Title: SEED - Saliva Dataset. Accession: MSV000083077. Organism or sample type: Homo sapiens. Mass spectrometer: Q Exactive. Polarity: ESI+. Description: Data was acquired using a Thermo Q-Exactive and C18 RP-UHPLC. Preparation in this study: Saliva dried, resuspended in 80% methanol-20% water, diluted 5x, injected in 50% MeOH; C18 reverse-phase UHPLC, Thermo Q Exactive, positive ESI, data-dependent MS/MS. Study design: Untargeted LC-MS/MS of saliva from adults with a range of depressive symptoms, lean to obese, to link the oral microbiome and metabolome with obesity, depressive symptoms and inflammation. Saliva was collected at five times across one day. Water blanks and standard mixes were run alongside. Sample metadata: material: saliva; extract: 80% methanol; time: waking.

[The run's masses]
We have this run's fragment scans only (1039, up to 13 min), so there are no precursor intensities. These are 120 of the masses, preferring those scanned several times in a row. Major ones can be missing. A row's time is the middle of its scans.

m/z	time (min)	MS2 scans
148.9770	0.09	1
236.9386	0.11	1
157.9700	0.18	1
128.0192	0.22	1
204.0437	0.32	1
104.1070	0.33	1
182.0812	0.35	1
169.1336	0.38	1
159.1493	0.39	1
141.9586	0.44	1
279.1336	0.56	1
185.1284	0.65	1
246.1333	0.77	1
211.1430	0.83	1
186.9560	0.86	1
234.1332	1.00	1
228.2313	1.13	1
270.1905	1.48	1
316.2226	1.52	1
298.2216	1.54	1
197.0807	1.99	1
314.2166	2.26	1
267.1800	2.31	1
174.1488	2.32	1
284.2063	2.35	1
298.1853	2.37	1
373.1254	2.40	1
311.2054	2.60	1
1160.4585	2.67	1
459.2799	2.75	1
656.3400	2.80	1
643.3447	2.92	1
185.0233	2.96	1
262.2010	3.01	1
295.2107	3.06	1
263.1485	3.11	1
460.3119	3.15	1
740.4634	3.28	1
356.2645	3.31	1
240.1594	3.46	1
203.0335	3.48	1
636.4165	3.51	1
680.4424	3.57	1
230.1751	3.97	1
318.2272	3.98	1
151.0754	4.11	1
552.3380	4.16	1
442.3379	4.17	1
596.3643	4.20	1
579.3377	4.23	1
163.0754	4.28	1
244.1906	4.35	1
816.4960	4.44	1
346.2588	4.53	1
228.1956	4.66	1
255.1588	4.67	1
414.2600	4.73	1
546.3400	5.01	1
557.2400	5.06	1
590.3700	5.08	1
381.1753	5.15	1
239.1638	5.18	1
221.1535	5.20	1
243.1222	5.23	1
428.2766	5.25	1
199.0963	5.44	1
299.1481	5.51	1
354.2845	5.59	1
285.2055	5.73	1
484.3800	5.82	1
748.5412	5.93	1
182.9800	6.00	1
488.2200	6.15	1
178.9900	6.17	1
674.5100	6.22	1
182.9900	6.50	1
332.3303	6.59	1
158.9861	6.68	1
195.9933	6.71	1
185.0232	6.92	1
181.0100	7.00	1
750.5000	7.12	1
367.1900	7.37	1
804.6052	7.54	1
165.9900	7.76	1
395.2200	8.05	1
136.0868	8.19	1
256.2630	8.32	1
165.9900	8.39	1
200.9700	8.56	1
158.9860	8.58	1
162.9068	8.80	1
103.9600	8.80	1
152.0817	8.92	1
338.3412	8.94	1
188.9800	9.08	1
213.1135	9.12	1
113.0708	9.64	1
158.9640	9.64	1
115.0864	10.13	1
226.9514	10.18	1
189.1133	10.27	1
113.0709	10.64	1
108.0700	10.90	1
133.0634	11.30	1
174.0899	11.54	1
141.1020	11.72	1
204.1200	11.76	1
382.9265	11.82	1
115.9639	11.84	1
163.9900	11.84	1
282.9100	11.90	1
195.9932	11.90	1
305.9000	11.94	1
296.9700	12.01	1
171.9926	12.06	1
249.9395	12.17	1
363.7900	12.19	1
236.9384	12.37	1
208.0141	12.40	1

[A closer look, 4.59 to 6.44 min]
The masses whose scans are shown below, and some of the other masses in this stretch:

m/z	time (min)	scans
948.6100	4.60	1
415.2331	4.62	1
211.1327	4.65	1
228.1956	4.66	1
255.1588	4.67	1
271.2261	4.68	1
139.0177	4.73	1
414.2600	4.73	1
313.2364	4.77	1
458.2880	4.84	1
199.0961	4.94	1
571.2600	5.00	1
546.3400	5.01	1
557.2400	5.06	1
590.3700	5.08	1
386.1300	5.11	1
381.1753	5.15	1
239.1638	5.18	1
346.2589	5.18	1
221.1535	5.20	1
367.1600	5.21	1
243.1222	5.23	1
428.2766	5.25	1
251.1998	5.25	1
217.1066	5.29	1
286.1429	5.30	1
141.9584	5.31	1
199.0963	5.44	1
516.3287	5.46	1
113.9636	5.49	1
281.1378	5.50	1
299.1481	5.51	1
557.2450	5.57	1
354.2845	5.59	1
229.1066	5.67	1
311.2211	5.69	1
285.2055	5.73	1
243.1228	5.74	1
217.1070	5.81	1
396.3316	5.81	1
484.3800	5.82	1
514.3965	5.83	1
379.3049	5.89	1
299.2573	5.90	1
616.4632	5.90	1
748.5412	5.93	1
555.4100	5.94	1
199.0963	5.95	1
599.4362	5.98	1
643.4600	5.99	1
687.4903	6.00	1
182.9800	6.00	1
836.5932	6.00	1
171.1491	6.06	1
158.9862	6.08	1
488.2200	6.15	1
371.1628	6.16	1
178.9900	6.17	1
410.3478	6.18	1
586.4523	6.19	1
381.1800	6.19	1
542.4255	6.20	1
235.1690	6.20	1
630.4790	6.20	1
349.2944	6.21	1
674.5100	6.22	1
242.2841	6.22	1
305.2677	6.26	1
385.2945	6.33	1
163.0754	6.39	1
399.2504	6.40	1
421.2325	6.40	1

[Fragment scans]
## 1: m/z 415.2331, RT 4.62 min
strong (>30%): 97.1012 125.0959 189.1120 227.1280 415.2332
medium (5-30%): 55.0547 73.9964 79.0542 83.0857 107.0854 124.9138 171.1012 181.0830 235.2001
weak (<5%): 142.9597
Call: Tentative composition C21H35O8+. This scan alone may not settle the call.
Annotated peaks: 415.2332: C21H35O8+ (precursor); 227.1280: C12H19O4+; 189.1120: C9H17O4+; 171.1012: C9H15O3+; 125.0959: C8H13O+; 107.0854: C8H11+; 97.1012: C7H13+; 83.0857: C6H11+; 79.0542: C6H7+; 55.0547: C4H7+

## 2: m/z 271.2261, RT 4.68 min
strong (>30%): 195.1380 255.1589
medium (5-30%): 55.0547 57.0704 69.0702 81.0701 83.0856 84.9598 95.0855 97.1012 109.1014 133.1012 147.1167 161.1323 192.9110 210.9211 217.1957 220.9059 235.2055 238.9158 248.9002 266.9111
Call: The ion is C16H31O3+. This scan alone may not settle the call. Much of the strong signal is not assigned to this ion.

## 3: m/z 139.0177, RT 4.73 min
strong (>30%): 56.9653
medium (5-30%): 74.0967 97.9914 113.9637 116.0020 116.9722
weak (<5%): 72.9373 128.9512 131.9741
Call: Likely inorganic or metal-containing ion.

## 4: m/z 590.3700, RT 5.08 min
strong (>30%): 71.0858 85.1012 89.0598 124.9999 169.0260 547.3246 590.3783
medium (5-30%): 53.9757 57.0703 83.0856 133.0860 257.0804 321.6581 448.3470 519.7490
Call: Low-mass fragments fit 133.0860 C6H13O3+, 89.0598 C4H9O2+, 85.1012 C6H13+, 83.0856 C6H11+, 71.0858 C5H11+, 57.0703 C4H9+.

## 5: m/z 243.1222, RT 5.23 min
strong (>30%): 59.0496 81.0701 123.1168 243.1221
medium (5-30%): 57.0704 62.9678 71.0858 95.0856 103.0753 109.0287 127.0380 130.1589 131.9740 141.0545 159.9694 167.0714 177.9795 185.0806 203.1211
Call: Tentative composition C12H19O5+.
Annotated peaks: 243.1221: C12H19O5+ (precursor); 185.0806: C9H13O4+; 141.0545: C7H9O3+; 127.0380: C6H7O3+; 123.1168: C9H15+; 109.0287: C6H5O2+; 103.0753: C5H11O2+; 95.0856: C7H11+; 81.0701: C6H9+; 71.0858: C5H11+; 59.0496: C3H7O+; 57.0704: C4H9+

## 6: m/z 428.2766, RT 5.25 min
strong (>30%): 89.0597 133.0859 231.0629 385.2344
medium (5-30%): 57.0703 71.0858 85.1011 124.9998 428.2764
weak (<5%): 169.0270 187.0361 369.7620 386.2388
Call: Tentative formulas, best first: C19H43NO7P+, score 0.65. Assuming C19H43NO7P+: assigned product ions: 385.2344 C17H38O7P+, 231.0629 C6H16O7P+, 187.0361 C4H12O6P+, 169.0270 C4H10O5P+, 133.0859 C6H13O3+, 124.9998 C2H6O4P+, 89.0597 C4H9O2+, 85.1011 C6H13+, 71.0858 C5H11+, 57.0703 C4H9+.

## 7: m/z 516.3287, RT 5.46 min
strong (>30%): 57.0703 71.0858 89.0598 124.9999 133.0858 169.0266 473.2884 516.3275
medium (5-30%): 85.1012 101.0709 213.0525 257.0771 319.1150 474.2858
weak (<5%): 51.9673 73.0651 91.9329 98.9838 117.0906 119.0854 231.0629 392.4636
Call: Low-mass fragments fit 101.0709 C4H9N2O+, 89.0598 C4H9O2+, 85.1012 C6H13+, 71.0858 C5H11+, 57.0703 C4H9+.

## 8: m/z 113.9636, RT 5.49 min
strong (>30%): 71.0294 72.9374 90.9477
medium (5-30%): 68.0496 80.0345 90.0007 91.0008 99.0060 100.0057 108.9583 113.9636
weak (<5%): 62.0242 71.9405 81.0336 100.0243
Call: Probably not a sample metabolite as such: iron adduct ion, FeC2H4NO+. This scan alone may not settle the call.

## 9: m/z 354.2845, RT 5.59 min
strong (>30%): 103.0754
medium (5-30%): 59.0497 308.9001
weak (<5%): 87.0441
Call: C17H40NO6+; most likely C17H36O6 as [M+NH4]+. No structure assigned.
Annotated peaks: 103.0754: C5H11O2+; 87.0441: C4H7O2+; 59.0497: C3H7O+
Possible structures for C17H36O6 [M+NH4]+ (probability): CCCCOCCOCCOCOCCOCCOCCCC (21%); CCCCCCOCCOCCOCCOCCOCCOC (7%); other (72%)

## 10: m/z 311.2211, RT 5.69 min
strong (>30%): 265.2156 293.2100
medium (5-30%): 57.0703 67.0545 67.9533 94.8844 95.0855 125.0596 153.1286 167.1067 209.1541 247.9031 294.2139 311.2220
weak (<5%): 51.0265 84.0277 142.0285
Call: The ion is C18H31O4+.
Annotated peaks: 311.2220: C18H31O4+ (precursor); 293.2100: C18H29O3+; 265.2156: C17H29O2+; 209.1541: C13H21O2+; 167.1067: C10H15O2+; 125.0596: C7H9O2+; 95.0855: C7H11+; 67.0545: C5H7+; 57.0703: C4H9+

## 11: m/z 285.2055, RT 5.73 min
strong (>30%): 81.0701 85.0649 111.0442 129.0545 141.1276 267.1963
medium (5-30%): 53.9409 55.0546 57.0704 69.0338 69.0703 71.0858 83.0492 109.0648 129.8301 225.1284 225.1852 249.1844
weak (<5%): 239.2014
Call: C16H29O4+; most likely C16H28O4 as [M+H]+. No structure assigned.
Annotated peaks: 267.1963: C16H27O3+; 249.1844: C16H25O2+; 239.2014: C15H27O2+; 225.1852: C14H25O2+; 141.1276: C9H17O+; 129.0545: C6H9O3+; 111.0442: C6H7O2+; 109.0648: C7H9O+; 85.0649: C5H9O+; 83.0492: C5H7O+; 81.0701: C6H9+; 71.0858: C5H11+; 69.0703: C5H9+; 69.0338: C4H5O+; 57.0704: C4H9+; 55.0546: C4H7+
Possible structures for C16H28O4 [M+H]+ (probability): CCCCCCCCC(=O)CC(=O)CCCCC(=O)O (in silico) (18%); other (82%)

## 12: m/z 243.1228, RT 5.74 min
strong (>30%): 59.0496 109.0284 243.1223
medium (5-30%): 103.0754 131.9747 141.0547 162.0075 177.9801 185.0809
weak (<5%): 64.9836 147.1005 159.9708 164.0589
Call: The ion is C12H19O5+.
Annotated peaks: 243.1223: C12H19O5+ (precursor); 185.0809: C9H13O4+; 141.0547: C7H9O3+; 109.0284: C6H5O2+; 103.0754: C5H11O2+; 59.0496: C3H7O+

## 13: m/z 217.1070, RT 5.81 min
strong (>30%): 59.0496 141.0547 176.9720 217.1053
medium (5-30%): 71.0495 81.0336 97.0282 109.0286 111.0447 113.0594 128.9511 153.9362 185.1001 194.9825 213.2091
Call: Tentative composition C10H17O5+.
Annotated peaks: 217.1053: C10H17O5+ (precursor); 141.0547: C7H9O3+; 113.0594: C6H9O2+; 111.0447: C6H7O2+; 109.0286: C6H5O2+; 97.0282: C5H5O2+; 81.0336: C5H5O+; 71.0495: C4H7O+; 59.0496: C3H7O+
Possible structures for C10H16O5 [M+H]+ (probability): COC1OC2(CC2O)C2OC(C)(C)OC12 (25%); COC1C(C2CO2)OC2OC(C)(C)OC21 (6%); other (69%)

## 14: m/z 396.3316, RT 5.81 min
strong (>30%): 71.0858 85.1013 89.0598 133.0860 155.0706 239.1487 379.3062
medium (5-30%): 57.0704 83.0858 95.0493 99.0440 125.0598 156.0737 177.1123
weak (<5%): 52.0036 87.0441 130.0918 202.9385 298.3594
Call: C20H46NO6+; most likely C20H42O6 as [M+NH4]+. No structure assigned.
Annotated peaks: 379.3062: C20H43O6+; 239.1487: C10H23O6+; 177.1123: C8H17O4+; 155.0706: C8H11O3+; 133.0860: C6H13O3+; 125.0598: C7H9O2+; 99.0440: C5H7O2+; 95.0493: C6H7O+; 89.0598: C4H9O2+; 87.0441: C4H7O2+; 85.1013: C6H13+; 83.0858: C6H11+; 71.0858: C5H11+; 57.0704: C4H9+
Possible structures for C20H42O6 [M+NH4]+ (probability): 2-[2-[2-[2-(2-decoxyethoxy)ethoxy]ethoxy]ethoxy]ethanol, CCCCCCCCCCOCCOCCOCCOCCOCCO (52%); CCCCC(C)CCCCOCCOCCOCCOCCOCCO (6%); CCCCCCC(C)CCOCCOCCOCCOCCOCCO (5%); CC(C)CCCCCCCOCCOCCOCCOCCOCCO (4%); CCCCCC(C)CCCOCCOCCOCCOCCOCCO (4%); other (29%)

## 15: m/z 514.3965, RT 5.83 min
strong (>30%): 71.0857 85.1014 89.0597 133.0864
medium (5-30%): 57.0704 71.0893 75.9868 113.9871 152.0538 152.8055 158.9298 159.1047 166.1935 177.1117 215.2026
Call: C25H56NO9+; most likely C25H52O9 as [M+NH4]+. No structure assigned. Class: Organooxygen compounds.
Annotated peaks: 177.1117: C8H17O4+; 133.0864: C6H13O3+; 89.0597: C4H9O2+; 85.1014: C6H13+; 71.0857: C5H11+; 57.0704: C4H9+
Possible structures for C25H52O9 [M+NH4]+ (probability): CCCCCCCCCOCCOCCOCCOCCOCCOCCOCCOCCO (46%); CC(C)CCCCCCOCCOCCOCCOCCOCCOCCOCCOCCO (in silico) (3%); other (51%)

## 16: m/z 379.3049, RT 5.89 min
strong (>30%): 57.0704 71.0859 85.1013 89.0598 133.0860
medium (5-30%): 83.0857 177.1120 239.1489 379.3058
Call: Elutes with scan 14, and the two masses fit one molecule, C20H42O6, as [M+NH4]+ there and [M+H]+ here. Tentatively 2-[2-[2-[2-(2-decoxyethoxy)ethoxy]ethoxy]ethoxy]ethanol, CCCCCCCCCCOCCOCCOCCOCCOCCO or a related isomer (C20H42O6, [M+H]+). Class: Organooxygen compounds.
Annotated peaks: 379.3058: C20H43O6+ (precursor); 239.1489: C10H23O6+; 177.1120: C8H17O4+; 133.0860: C6H13O3+; 89.0598: C4H9O2+; 85.1013: C6H13+; 83.0857: C6H11+; 71.0859: C5H11+; 57.0704: C4H9+

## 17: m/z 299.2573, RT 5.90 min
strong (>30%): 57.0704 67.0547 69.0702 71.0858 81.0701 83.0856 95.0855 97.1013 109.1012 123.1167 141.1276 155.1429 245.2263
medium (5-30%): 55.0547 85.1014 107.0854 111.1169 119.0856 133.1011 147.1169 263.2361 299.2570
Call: C18H35O3+; most likely C18H34O3 as [M+H]+. No structure assigned.
Annotated peaks: 299.2570: C18H35O3+ (precursor); 263.2361: C18H31O+; 245.2263: C18H29+; 155.1429: C10H19O+; 147.1169: C11H15+; 141.1276: C9H17O+; 133.1011: C10H13+; 123.1167: C9H15+; 119.0856: C9H11+; 111.1169: C8H15+; 109.1012: C8H13+; 107.0854: C8H11+; 97.1013: C7H13+; 95.0855: C7H11+; 85.1014: C6H13+; 83.0856: C6H11+; 81.0701: C6H9+; 71.0858: C5H11+; 69.0702: C5H9+; 67.0547: C5H7+; 57.0704: C4H9+; 55.0547: C4H7+
Possible structures for C18H34O3 [M+H]+ (probability): 9-Oxooctadecanoic acid, CCCCCCCCCC(=O)CCCCCCCC(=O)O (46%); 10-Oxooctadecanoic acid, CCCCCCCCC(=O)CCCCCCCCC(=O)O (5%); FA 18:1+1O, CCCCCCCCC1OC1CCCCCCCC(=O)O (4%); other (45%)

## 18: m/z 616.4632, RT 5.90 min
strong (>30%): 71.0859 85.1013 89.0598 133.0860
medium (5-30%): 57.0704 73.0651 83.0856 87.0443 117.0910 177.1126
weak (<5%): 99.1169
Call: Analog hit: Polidocanol | CCCCCCCCCCCCOCCOCCOCCOCCOCCOCCOCCOCCOCCO | [M+NH4]+ | delta +15.9949 | +O. So [M+NH4]+ of C30H62O11. Most simply an extra oxygen (hydroxylated or oxidized form), position undetermined. The link is tentative.
Annotated peaks: 177.1126: C8H17O4+; 133.0860: C6H13O3+; 117.0910: C6H13O2+; 99.1169: C7H15+; 89.0598: C4H9O2+; 87.0443: C4H7O2+; 85.1013: C6H13+; 83.0856: C6H11+; 73.0651: C4H9O+; 71.0859: C5H11+; 57.0704: C4H9+

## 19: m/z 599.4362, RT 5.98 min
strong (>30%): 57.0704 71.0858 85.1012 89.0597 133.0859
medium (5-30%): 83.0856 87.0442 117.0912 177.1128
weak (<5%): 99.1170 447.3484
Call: Comes out with scan 18, and the two masses fit one molecule, C30H62O11, as [M+NH4]+ there and [M+H]+ here. Tentatively CCCCCCCCCCOCCOCCOCCOCCOCCOCCOCCOCCOCCOCCO or a related isomer (C30H62O11, [M+H]+).
Annotated peaks: 177.1128: C8H17O4+; 133.0859: C6H13O3+; 117.0912: C6H13O2+; 89.0597: C4H9O2+; 87.0442: C4H7O2+; 85.1012: C6H13+; 83.0856: C6H11+; 71.0858: C5H11+; 57.0704: C4H9+

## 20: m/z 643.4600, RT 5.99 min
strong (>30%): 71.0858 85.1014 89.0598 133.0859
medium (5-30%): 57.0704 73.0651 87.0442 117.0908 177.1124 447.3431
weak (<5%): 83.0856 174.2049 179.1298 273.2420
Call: C32H67O12+; most likely C32H66O12 as [M+H]+. No structure assigned.
Annotated peaks: 273.2420: C16H33O3+; 177.1124: C8H17O4+; 133.0859: C6H13O3+; 117.0908: C6H13O2+; 89.0598: C4H9O2+; 87.0442: C4H7O2+; 85.1014: C6H13+; 83.0856: C6H11+; 73.0651: C4H9O+; 71.0858: C5H11+; 57.0704: C4H9+
Possible structures for C32H66O12 [M+H]+ (probability): CCCCCCCCCCOCCOCCOCCOCCOCCOCCOCCOCCOCCOCCOCCO (49%); other (51%)

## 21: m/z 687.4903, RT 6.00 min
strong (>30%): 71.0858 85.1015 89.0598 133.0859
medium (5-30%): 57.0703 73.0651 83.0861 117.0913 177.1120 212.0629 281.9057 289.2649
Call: The ion is C34H71O13+.
Annotated peaks: 177.1120: C8H17O4+; 133.0859: C6H13O3+; 117.0913: C6H13O2+; 89.0598: C4H9O2+; 85.1015: C6H13+; 83.0861: C6H11+; 73.0651: C4H9O+; 71.0858: C5H11+; 57.0703: C4H9+

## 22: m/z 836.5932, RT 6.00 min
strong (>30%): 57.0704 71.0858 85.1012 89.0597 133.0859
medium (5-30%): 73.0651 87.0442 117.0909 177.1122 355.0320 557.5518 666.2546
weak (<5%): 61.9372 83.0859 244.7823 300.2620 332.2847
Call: C40H86NO16+; most likely C40H82O16 as [M+NH4]+. No structure assigned. Class: Organooxygen compounds.
Annotated peaks: 557.5518: C35H73O4+; 177.1122: C8H17O4+; 133.0859: C6H13O3+; 117.0909: C6H13O2+; 89.0597: C4H9O2+; 87.0442: C4H7O2+; 85.1012: C6H13+; 83.0859: C6H11+; 73.0651: C4H9O+; 71.0858: C5H11+; 57.0704: C4H9+
Possible structures for C40H82O16 [M+NH4]+ (probability): CCCCCCCCCCOCCOCCOCCOCCOCCOCCOCCOCCOCCOCCOCCOCCOCCOCCOCCO (48%); other (52%)

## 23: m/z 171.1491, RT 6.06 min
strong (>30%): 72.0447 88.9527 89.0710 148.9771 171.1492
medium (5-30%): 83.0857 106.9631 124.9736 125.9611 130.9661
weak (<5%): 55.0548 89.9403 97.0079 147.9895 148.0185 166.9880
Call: The ion is C9H19N2O+.
Annotated peaks: 171.1492: C9H19N2O+ (precursor); 89.0710: C3H9N2O+; 83.0857: C6H11+; 72.0447: C3H6NO+; 55.0548: C4H7+
Possible structures for C9H18N2O [M+H]+ (probability): 3-Cyclohexyl-1,1-dimethylurea, CN(C)C(=O)NC1CCCCC1 (37%); other (63%)

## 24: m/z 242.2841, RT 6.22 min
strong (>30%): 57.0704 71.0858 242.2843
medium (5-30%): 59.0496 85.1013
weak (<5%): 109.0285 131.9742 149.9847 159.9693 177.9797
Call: The ion is C16H36N+. Class: Organonitrogen compounds.
Annotated peaks: 242.2843: C16H36N+ (precursor); 85.1013: C6H13+; 71.0858: C5H11+; 57.0704: C4H9+

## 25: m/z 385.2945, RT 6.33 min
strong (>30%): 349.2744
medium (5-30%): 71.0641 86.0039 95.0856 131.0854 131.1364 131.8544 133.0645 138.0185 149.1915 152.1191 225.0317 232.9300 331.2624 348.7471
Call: Tentative composition C22H41O5+.
Annotated peaks: 349.2744: C22H37O3+; 331.2624: C22H35O2+; 133.0645: C9H9O+; 131.0854: C10H11+; 95.0856: C7H11+

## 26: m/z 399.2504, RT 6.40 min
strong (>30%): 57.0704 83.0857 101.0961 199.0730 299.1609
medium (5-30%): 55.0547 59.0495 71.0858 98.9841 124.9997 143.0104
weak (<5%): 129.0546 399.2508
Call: C18H39O7P, seen as [M+H]+; assigned to Tri(butoxyethyl)phosphate, CCCCOCCOP(=O)(OCCOCCCC)OCCOCCCC.
Annotated peaks: 399.2508: C18H40O7P+ (precursor); 299.1609: C12H28O6P+ from *OP(=O)(OCCOCCCC)OCCOCCCC; 199.0730: C6H16O5P+; 143.0104: C2H8O5P+; 129.0546: C6H9O3+; 124.9997: C2H6O4P+; 101.0961: C6H13O+ from *CCOCCCC; 98.9841: H4O4P+; 83.0857: C6H11+; 71.0858: C5H11+; 59.0495: C3H7O+; 57.0704: C4H9+ from *CCCC; 55.0547: C4H7+
Possible structures for C18H39O7P [M+H]+ (probability): Tri(butoxyethyl)phosphate, CCCCOCCOP(=O)(OCCOCCCC)OCCOCCCC (97%); other (3%)

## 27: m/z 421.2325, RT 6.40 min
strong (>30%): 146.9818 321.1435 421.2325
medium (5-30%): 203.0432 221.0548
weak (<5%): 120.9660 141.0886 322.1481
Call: Comes out with scan 26, and the two masses fit one molecule, C18H39O7P, as [M+H]+ there and [M+Na]+ here. That would make the ion C18H39NaO7P+.
Annotated peaks: 421.2325: C18H39NaO7P+ (precursor); 321.1435: C12H27NaO6P+; 221.0548: C6H15NaO5P+; 146.9818: C2H5NaO4P+; 141.0886: C6H14NaO2+
Possible structures for C18H39O7P [M+Na]+ (probability): Tri(butoxyethyl)phosphate, CCCCOCCOP(=O)(OCCOCCCC)OCCOCCCC (17%); other (83%)

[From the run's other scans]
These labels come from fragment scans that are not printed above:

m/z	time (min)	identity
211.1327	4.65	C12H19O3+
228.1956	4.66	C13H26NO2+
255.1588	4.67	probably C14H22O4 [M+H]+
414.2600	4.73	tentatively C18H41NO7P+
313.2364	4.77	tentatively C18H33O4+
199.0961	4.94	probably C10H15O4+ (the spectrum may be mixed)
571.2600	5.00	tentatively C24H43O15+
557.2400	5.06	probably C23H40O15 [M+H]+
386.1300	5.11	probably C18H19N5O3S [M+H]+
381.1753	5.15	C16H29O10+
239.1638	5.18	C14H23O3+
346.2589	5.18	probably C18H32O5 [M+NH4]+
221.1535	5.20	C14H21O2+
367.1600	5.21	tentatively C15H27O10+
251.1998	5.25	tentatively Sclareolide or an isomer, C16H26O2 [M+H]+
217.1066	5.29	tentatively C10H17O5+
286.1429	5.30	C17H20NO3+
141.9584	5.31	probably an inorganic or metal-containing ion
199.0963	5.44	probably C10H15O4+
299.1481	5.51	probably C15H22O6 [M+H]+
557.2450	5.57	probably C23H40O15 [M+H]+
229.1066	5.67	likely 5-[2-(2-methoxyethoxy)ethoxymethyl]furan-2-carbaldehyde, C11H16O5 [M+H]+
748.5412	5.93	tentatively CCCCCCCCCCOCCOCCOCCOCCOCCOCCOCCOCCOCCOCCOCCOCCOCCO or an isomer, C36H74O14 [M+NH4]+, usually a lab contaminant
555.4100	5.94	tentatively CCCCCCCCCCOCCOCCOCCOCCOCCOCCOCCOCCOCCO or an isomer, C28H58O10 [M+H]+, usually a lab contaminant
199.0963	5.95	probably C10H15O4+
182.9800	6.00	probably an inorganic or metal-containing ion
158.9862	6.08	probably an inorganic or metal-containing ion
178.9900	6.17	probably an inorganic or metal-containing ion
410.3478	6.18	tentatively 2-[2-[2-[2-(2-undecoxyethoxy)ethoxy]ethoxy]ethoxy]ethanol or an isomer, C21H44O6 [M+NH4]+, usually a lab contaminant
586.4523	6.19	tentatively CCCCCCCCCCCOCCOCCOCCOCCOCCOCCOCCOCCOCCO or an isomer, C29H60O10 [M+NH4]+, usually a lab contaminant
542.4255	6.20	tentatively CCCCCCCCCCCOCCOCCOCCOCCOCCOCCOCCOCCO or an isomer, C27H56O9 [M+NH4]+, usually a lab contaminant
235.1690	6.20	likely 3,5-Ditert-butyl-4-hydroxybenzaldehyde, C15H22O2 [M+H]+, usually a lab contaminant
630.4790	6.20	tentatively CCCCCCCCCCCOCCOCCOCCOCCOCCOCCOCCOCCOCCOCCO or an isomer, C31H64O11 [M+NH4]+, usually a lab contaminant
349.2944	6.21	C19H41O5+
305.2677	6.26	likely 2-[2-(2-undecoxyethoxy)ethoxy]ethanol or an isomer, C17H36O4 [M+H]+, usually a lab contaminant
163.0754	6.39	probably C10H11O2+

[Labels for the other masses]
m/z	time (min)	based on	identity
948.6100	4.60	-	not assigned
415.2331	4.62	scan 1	tentatively C21H35O8+
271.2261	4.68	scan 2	probably C16H31O3+ (the spectrum may be mixed)
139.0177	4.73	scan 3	probably an inorganic or metal-containing ion
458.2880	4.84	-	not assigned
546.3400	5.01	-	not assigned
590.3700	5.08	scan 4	not assigned
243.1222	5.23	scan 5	tentatively C12H19O5+
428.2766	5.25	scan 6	not assigned
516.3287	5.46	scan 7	not assigned
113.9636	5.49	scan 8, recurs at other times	probably an iron adduct ion (perhaps background, or a peak's tail)
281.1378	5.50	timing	probably [M+H-H2O]+ of the molecule that gives 299.1481 (C15H22O6)
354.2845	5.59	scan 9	probably C17H36O6 [M+NH4]+
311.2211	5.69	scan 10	C18H31O4+
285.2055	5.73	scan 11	probably C16H28O4 [M+H]+
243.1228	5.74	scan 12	C12H19O5+
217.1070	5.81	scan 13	tentatively C10H17O5+
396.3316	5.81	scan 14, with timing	probably [M+NH4]+ of the molecule that gives 379.3049 (C20H42O6), usually a lab contaminant
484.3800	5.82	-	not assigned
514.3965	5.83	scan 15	probably C25H52O9 [M+NH4]+
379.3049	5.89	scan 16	tentatively 2-[2-[2-[2-(2-decoxyethoxy)ethoxy]ethoxy]ethoxy]ethanol or an isomer, C20H42O6 [M+H]+, usually a lab contaminant
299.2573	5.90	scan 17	probably C18H34O3 [M+H]+
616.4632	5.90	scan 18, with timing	probably [M+NH4]+ of the molecule that gives 599.4362 (tentatively CCCCCCCCCCOCCOCCOCCOCCOCCOCCOCCOCCOCCOCCO or an isomer), usually a lab contaminant
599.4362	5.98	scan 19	tentatively CCCCCCCCCCOCCOCCOCCOCCOCCOCCOCCOCCOCCOCCO or an isomer, C30H62O11 [M+H]+, usually a lab contaminant
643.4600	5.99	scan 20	probably C32H66O12 [M+H]+, in a PEG-type series, so probably a contaminant
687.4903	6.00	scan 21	C34H71O13+
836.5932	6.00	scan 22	probably C40H82O16 [M+NH4]+
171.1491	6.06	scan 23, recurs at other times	C9H19N2O+ (perhaps background, or a peak's tail)
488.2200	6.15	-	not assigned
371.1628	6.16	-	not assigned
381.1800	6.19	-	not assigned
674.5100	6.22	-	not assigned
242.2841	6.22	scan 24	C16H36N+
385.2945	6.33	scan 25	tentatively C22H41O5+
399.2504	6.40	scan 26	Tri(butoxyethyl)phosphate, C18H39O7P [M+H]+, usually a lab contaminant
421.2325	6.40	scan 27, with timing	probably [M+Na]+ of the molecule that gives 399.2504 (Tri(butoxyethyl)phosphate), usually a lab contaminant

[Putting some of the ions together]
- At 5.51 min, 2 masses probably come from one molecule, C15H22O6: 299.1481 [M+H]+ and 281.1378 [M+H-H2O]+.
- At 5.89 min, 2 masses probably come from one molecule, tentatively 2-[2-[2-[2-(2-decoxyethoxy)ethoxy]ethoxy]ethoxy]ethanol or an isomer (C20H42O6), usually a lab contaminant: 379.3049 [M+H]+ and 396.3316 [M+NH4]+.
- At 5.98 min, 2 masses probably come from one molecule, tentatively CCCCCCCCCCOCCOCCOCCOCCOCCOCCOCCOCCOCCOCCO or an isomer (C30H62O11), usually a lab contaminant: 599.4362 [M+H]+ and 616.4632 [M+NH4]+.
- At 6.40 min, 2 masses probably come from one molecule, Tri(butoxyethyl)phosphate (C18H39O7P), usually a lab contaminant: 399.2504 [M+H]+ and 421.2325 [M+Na]+.